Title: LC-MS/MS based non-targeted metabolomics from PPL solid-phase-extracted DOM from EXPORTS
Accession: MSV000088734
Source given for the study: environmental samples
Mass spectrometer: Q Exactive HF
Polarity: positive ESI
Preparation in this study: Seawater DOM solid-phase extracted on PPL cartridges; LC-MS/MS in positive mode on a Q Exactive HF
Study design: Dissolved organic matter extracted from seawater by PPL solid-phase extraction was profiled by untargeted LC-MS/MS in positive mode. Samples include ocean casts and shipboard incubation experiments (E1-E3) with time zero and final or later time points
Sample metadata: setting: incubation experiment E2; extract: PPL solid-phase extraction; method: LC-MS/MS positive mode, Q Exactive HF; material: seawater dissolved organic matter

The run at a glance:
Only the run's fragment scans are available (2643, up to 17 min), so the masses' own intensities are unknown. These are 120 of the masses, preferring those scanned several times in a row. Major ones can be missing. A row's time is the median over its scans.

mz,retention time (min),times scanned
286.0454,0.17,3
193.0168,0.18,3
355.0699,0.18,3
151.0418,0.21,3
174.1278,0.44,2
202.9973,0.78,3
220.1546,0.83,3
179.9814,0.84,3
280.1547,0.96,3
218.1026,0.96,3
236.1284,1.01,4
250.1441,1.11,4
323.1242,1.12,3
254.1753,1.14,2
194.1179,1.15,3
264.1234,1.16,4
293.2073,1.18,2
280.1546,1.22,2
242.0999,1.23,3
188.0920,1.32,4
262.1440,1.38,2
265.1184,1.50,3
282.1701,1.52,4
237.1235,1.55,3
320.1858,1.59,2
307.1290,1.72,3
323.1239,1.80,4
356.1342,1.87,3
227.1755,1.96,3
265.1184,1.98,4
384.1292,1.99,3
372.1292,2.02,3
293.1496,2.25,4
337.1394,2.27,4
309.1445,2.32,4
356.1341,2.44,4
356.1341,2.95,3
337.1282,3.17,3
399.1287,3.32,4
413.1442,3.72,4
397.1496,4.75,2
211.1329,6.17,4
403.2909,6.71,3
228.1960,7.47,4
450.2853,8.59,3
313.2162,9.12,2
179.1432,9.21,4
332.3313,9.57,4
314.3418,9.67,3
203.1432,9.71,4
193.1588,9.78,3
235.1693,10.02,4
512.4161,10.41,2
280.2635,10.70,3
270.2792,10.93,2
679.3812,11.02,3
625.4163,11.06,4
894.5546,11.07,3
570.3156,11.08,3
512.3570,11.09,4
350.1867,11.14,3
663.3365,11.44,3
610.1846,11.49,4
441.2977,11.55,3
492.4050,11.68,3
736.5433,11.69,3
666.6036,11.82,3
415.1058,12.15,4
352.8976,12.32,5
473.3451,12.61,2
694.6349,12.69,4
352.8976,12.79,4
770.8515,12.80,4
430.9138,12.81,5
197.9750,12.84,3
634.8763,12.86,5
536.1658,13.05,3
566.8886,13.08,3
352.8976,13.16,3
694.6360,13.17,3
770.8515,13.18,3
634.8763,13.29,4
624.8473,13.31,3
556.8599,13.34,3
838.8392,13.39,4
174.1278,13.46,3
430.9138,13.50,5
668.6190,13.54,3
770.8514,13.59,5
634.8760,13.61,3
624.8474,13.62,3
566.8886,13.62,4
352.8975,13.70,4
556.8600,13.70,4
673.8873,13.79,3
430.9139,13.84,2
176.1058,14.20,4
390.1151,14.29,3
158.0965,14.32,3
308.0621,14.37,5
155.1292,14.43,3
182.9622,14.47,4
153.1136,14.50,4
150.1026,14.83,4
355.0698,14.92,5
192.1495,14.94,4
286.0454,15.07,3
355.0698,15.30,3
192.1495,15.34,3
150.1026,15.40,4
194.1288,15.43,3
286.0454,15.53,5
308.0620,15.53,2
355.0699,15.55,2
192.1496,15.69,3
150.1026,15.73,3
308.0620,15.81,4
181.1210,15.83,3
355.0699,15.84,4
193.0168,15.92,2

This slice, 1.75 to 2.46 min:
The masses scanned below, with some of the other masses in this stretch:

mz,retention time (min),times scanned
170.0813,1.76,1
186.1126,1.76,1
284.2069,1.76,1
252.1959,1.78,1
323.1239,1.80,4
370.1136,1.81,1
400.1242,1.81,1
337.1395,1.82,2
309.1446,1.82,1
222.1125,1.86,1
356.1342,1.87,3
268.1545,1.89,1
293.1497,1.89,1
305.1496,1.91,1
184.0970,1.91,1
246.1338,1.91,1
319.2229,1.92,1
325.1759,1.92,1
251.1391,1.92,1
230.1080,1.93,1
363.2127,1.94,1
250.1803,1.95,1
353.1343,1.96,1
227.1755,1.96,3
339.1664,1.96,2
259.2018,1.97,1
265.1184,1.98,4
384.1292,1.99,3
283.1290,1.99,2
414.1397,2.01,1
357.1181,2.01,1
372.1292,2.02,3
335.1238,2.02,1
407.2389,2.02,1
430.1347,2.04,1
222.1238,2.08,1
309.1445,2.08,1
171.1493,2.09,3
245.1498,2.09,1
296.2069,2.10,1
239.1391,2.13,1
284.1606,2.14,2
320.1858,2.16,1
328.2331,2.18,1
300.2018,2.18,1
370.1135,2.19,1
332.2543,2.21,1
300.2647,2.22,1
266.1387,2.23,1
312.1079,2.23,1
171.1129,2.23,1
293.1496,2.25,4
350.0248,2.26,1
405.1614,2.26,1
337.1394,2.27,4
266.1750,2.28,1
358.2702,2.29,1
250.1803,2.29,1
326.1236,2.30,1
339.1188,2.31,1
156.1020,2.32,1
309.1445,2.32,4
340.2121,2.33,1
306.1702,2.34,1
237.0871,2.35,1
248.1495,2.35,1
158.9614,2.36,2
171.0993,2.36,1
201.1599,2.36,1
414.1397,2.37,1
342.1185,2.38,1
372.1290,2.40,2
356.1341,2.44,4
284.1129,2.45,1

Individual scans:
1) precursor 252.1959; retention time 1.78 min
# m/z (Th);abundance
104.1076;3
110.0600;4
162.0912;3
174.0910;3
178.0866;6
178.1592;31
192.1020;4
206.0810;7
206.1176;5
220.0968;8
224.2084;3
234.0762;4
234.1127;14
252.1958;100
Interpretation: Assigned product ions: 178.1592 C12H20N+, 110.0600 C6H8NO+. Ion formula probably C15H26NO2+.

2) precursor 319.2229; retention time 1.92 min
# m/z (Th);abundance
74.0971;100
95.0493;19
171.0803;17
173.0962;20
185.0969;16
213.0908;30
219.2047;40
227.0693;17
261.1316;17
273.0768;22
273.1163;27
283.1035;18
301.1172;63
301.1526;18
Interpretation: Small ions: 95.0493 C6H7O+, 74.0971 C4H12N+.

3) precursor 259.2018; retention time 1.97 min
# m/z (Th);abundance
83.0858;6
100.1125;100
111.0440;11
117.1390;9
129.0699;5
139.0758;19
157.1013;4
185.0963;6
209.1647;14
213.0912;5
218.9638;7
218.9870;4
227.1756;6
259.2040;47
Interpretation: [M+H]+ of C13H26N2O3; best candidate, uncertain: 7-(6-aminohexylamino)-7-oxoheptanoic acid, NCCCCCCNC(=O)CCCCCC(=O)O. Confidence 0.61. Class: Fatty Acyls.
Chance of each structure for C13H26N2O3 [M+H]+: 7-(6-aminohexylamino)-7-oxoheptanoic acid, NCCCCCCNC(=O)CCCCCC(=O)O, p=0.61 | methyl 6-(6-aminohexylamino)-6-oxohexanoate, COC(=O)CCCCC(=O)NCCCCCCN, p=0.08 | other, p=0.31

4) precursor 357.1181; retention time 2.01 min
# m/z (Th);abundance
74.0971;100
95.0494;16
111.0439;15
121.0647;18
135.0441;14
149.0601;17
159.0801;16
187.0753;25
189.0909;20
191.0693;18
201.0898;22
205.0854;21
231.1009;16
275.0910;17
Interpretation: Ion formula probably C16H21O9+.

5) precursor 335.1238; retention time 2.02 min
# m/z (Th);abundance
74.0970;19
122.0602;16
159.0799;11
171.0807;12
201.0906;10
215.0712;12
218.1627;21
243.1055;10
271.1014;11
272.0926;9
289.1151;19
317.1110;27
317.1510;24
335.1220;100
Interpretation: Small ions: 171.0807 C12H11O+, 122.0602 C7H8NO+, 74.0970 C4H12N+.

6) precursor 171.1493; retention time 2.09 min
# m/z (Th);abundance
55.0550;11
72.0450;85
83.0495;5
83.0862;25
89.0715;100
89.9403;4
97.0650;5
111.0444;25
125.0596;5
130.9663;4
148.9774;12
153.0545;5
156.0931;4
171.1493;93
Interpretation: C9H19N2O+; most likely C9H18N2O as [M+H]+. No structure assigned. Confidence 0.87.
Chance of each structure for C9H18N2O [M+H]+: 3-Cyclohexyl-1,1-dimethylurea, CN(C)C(=O)NC1CCCCC1, p=0.13 | other, p=0.87

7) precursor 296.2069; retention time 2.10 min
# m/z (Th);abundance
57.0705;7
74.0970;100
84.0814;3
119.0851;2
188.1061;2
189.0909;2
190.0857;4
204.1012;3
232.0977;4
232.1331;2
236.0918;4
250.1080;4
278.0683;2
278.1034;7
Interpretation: Small ions: 74.0970 C4H12N+, 57.0705 C4H9+. Candidate ion formulas, none certain: C13H30NO6+, score 0.46.

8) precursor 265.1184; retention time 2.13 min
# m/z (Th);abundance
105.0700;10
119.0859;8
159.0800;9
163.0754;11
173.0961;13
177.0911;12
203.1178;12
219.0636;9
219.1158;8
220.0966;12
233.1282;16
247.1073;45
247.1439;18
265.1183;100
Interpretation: Losses from the precursor: H2O to 247.1073, CH3NO to 220.0966. Fragment formulas: 220.0966 C12H14NO3+, 203.1178 C12H15N2O+, 177.0911 C11H13O2+, 173.0961 C12H13O+, 163.0754 C10H11O2+, 105.0700 C8H9+. Ion formula probably C13H17N2O4+. Confidence 0.90.

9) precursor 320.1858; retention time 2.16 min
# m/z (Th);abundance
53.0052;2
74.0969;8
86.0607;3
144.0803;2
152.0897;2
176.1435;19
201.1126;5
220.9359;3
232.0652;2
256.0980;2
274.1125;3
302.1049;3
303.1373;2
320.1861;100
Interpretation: Ion formula probably C18H26NO4+. This scan alone may not settle the call. Confidence 0.84.

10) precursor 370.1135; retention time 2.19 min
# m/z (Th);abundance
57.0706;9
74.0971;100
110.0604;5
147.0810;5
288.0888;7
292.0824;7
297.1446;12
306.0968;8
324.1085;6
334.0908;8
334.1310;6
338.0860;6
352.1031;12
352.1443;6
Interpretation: Losses from the precursor: H2O to 352.1031. C16H20NO9+; most likely C16H19NO9 as [M+H]+. No structure assigned. Confidence 0.72.

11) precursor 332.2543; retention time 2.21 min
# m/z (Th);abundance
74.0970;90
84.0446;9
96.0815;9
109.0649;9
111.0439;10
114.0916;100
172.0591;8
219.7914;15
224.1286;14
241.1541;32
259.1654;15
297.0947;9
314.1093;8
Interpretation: Peaks explained: 114.0916 C6H12NO+, 74.0970 C4H12N+. Ion formula probably C16H34N3O4+. Confidence 0.57.

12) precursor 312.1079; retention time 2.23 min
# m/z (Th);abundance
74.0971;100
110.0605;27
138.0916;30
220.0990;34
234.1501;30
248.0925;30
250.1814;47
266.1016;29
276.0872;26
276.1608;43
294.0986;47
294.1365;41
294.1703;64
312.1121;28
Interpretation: Losses from the precursor: H2O to 294.0986, 2 H2O to 276.0872, CH2O2 + H2O to 248.0925. C14H18NO7+; most likely C14H17NO7 as [M+H]+. No structure assigned. Confidence 0.82.
Chance of each structure for C14H17NO7 [M+H]+: O=C(O)CCC(NC(Cc1ccc(O)cc1)C(=O)O)C(=O)O, p=0.12 | other, p=0.88

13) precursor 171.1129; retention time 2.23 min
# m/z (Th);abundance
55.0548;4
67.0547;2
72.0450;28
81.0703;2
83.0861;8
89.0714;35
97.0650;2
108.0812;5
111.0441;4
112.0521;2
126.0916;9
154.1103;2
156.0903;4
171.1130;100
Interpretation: The ion is C8H15N2O2+. Confidence 0.94.

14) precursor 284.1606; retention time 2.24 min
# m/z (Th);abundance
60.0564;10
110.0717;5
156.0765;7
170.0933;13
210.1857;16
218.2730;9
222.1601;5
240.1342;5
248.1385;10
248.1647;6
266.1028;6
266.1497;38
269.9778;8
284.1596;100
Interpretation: Losses from the precursor: H2O to 266.1497. Small ions: 170.0933 C7H12N3O2+, 110.0717 C5H8N3+.

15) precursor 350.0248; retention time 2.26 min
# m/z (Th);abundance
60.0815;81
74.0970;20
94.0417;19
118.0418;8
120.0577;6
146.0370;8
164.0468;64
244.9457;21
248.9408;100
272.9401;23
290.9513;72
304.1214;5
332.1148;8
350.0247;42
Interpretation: Losses from the precursor: C3H9N to 290.9513. Small ions: 74.0970 C4H12N+.

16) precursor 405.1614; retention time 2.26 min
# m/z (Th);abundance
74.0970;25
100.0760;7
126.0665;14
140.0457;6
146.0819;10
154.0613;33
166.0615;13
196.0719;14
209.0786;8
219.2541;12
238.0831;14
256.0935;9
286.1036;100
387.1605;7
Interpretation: Small ions: 154.0613 C6H8N3O2+, 146.0819 C6H12NO3+, 126.0665 C5H8N3O+, 100.0760 C5H10NO+, 74.0970 C4H12N+. Candidate ion formulas, none certain: C15H25N4O9+, score 0.22.

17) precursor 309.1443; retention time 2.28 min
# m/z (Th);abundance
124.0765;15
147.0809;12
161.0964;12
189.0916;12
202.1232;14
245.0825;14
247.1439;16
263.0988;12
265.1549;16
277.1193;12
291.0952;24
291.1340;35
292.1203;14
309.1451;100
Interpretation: The ion is C15H21N2O5+. Confidence 0.98.

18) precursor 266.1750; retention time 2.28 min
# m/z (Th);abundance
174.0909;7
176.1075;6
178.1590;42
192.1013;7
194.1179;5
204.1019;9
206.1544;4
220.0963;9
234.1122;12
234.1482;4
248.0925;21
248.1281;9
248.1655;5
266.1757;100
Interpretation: Losses from the precursor: H2O to 248.1655, CH4O to 234.1482. Assigned ions: 248.1655 C15H22NO2+, 204.1019 C12H14NO2+, 178.1590 C12H20N+, 176.1075 C11H14NO+. The ion is C15H24NO3+.

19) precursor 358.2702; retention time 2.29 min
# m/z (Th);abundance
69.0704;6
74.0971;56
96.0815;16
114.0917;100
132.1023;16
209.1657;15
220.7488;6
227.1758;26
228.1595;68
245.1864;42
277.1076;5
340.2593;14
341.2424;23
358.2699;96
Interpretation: Assigned product ions: 228.1595 C12H22NO3+, 114.0917 C6H12NO+, 74.0971 C4H12N+. [M+H]+ of C18H35N3O4; best candidate, uncertain: 6-[6-(6-aminohexanoylamino)hexanoylamino]hexanoic acid, NCCCCCC(=O)NCCCCCC(=O)NCCCCCC(=O)O. Confidence 0.69.
Chance of each structure for C18H35N3O4 [M+H]+: 6-[6-(6-aminohexanoylamino)hexanoylamino]hexanoic acid, NCCCCCC(=O)NCCCCCC(=O)NCCCCCC(=O)O, p=0.69 | other, p=0.31

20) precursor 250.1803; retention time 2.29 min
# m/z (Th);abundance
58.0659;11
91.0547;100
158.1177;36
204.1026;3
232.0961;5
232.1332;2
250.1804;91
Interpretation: C15H24NO2+; most likely C15H24NO2 as [M]+. No structure assigned. Confidence 0.90.
Chance of each structure: C[N+](C)(CCCCCC(=O)O)Cc1ccccc1 as [M]+ (in silico), p=0.21 | 8-(benzylamino)octanoic acid, O=C(O)CCCCCCCNCc1ccccc1 as [M+H]+, p=0.03 | other, p=0.76

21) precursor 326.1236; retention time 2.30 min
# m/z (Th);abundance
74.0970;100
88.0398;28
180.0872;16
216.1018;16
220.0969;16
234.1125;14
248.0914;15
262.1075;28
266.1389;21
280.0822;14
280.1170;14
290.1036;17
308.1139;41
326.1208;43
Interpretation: Losses from the precursor: H2O to 308.1139, 2 H2O to 290.1036, C2H6O to 280.0822, CH2O2 + H2O to 262.1075. C15H20NO7+; most likely C15H19NO7 as [M+H]+. No structure assigned. Confidence 0.85.

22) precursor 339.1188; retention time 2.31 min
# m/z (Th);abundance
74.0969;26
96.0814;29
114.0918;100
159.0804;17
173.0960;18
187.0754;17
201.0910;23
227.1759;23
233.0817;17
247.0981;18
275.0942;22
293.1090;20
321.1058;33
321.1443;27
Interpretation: Small ions: 114.0918 C6H12NO+, 96.0814 C6H10N+, 74.0969 C4H12N+.

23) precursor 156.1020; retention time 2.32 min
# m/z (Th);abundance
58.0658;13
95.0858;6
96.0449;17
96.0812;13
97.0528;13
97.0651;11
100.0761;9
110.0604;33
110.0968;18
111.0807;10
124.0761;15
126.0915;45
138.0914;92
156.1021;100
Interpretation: Fragments: 138.0914 C8H12NO+, 126.0915 C7H12NO+. C8H14NO2+; most likely C8H13NO2 as [M+H]+. No structure assigned. Confidence 0.82.

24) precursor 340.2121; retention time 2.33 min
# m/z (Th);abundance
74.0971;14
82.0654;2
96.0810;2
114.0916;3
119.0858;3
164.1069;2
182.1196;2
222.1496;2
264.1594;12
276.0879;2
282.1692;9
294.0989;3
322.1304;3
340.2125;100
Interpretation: Ion formula probably C18H30NO5+. Confidence 0.76.

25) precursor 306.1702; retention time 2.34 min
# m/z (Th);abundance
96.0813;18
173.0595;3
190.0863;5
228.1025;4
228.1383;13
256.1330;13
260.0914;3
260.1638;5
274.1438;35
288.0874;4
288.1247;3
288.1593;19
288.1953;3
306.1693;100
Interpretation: Losses from the precursor: H2O to 288.1593, CH4O to 274.1438. C17H24NO4+; most likely C17H23NO4 as [M+H]+. No structure assigned. Confidence 0.86.

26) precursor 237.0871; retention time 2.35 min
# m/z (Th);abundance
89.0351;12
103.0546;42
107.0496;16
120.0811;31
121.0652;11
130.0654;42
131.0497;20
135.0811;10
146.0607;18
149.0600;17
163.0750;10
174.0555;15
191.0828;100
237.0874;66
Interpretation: Assigned ions: 191.0828 C10H11N2O2+, 130.0654 C9H8N+. C11H13N2O4+; most likely C11H12N2O4 as [M+H]+. No structure assigned. Confidence 0.91.
Chance of each structure for C11H12N2O4 [M+H]+: N=C(NC(Cc1ccccc1)C(=O)O)C(=O)O (in silico), p=0.06 | NC(=O)C(=O)NC(Cc1ccccc1)C(=O)O (in silico), p=0.05 | other, p=0.89

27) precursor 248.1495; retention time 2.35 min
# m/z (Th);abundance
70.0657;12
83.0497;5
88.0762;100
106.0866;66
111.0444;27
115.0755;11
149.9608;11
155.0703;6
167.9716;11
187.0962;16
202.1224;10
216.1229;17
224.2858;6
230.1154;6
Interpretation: C11H22NO5+; most likely C11H21NO5 as [M+H]+. No structure assigned. Confidence 0.96.
Chance of each structure for C11H21NO5 [M+H]+: 7-[bis(2-hydroxyethyl)amino]-7-oxoheptanoic acid, O=C(O)CCCCCC(=O)N(CCO)CCO, p=0.08 | O=C(O)CCCCCC(=O)OCCNCCO (in silico), p=0.06 | other, p=0.86

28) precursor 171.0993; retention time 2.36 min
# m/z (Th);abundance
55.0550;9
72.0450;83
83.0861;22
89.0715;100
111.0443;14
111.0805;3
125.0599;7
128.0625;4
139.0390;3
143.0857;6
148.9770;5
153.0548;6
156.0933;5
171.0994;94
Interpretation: Small ions: 125.0599 C7H9O2+, 111.0443 C6H7O2+.

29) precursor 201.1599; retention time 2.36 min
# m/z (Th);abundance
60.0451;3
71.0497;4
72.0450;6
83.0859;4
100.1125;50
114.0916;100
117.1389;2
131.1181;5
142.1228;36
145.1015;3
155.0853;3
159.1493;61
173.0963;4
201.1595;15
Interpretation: Losses from the precursor: C2H2O to 159.1493. [M+H]+ of C10H20N2O2; best candidate, uncertain: N,n'-diacetyl-1,6-diaminohexane, CC(=O)NCCCCCCNC(C)=O. Confidence 0.58.
Chance of each structure for C10H20N2O2 [M+H]+: N,n'-diacetyl-1,6-diaminohexane, CC(=O)NCCCCCCNC(C)=O, p=0.58 | other, p=0.42

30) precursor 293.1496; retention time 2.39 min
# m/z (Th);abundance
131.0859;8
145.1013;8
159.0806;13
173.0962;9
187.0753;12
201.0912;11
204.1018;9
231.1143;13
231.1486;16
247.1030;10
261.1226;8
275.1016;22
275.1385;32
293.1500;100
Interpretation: Ion formula probably C15H21N2O4+. Confidence 0.79.

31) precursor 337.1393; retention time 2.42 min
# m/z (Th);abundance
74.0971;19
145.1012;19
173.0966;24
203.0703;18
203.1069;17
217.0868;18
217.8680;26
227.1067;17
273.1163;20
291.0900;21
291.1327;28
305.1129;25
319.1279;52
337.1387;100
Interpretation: Losses from the precursor: CH4O to 305.1129. Ion formula probably C16H21N2O6+. This scan alone may not settle the call. Confidence 0.81.

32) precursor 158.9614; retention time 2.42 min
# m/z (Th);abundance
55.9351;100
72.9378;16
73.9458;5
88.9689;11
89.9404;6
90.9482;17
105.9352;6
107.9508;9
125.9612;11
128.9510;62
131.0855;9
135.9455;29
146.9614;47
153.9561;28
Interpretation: Likely salt cluster ion. Confidence 0.80.

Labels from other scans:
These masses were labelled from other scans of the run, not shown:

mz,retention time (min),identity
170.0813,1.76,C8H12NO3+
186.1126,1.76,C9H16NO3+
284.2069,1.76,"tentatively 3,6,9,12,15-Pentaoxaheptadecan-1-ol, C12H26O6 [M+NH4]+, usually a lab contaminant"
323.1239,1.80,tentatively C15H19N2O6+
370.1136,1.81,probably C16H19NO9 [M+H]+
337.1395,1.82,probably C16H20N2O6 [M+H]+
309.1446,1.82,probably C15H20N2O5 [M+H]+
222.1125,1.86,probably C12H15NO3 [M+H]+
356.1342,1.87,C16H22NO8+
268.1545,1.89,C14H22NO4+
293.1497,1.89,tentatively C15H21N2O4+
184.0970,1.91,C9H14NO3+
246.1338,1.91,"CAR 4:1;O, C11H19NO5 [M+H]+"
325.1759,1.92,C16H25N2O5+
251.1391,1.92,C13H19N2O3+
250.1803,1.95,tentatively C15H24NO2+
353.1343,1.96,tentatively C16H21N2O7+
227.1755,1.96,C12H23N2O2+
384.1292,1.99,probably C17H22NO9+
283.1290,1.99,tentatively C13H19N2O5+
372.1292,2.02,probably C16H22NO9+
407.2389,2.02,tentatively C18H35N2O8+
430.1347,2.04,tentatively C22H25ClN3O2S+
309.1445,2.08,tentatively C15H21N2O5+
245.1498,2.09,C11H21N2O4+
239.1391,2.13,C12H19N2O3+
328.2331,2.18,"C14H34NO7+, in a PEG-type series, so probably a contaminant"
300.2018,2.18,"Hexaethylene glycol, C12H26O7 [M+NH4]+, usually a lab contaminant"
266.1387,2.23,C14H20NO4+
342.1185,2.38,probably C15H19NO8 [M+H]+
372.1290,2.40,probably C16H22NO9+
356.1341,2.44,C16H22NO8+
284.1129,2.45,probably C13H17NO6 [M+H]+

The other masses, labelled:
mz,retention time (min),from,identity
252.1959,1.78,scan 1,tentatively C15H26NO2+
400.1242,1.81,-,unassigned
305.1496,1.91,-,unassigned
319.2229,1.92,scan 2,unassigned
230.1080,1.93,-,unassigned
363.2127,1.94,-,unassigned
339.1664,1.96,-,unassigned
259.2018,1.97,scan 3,"tentatively 7-(6-aminohexylamino)-7-oxoheptanoic acid, C13H26N2O3 [M+H]+, usually a lab contaminant"
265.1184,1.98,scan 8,tentatively C13H17N2O4+
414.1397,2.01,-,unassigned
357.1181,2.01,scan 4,tentatively C16H21O9+
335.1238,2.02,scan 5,unassigned
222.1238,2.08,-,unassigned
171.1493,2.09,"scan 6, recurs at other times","probably C9H18N2O [M+H]+ (perhaps background, or a peak's tail)"
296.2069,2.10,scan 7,unassigned
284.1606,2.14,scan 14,unassigned
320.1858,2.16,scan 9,tentatively C18H26NO4+
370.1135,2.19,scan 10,probably C16H19NO9 [M+H]+
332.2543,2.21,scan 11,tentatively C16H34N3O4+
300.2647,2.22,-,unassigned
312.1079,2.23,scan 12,probably C14H17NO7 [M+H]+
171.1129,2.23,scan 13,C8H15N2O2+
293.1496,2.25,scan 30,tentatively C15H21N2O4+
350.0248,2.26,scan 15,unassigned
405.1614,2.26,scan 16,unassigned
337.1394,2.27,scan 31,tentatively C16H21N2O6+
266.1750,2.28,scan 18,probably C15H24NO3+
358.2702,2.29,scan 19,"tentatively 6-[6-(6-aminohexanoylamino)hexanoylamino]hexanoic acid, C18H35N3O4 [M+H]+, usually a lab contaminant"
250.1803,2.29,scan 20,probably C15H24NO2 [M]+
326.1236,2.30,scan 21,probably C15H19NO7 [M+H]+
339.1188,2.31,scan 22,unassigned
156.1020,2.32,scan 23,probably C8H13NO2 [M+H]+
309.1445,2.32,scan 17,C15H21N2O5+
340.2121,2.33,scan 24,tentatively C18H30NO5+
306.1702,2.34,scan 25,probably C17H23NO4 [M+H]+
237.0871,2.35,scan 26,probably C11H12N2O4 [M+H]+
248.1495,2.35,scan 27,probably C11H21NO5 [M+H]+
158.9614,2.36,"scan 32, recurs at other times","probably a salt cluster ion (perhaps background, or a peak's tail)"
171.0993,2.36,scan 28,unassigned
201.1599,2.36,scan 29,"tentatively N,n'-diacetyl-1,6-diaminohexane, C10H20N2O2 [M+H]+"
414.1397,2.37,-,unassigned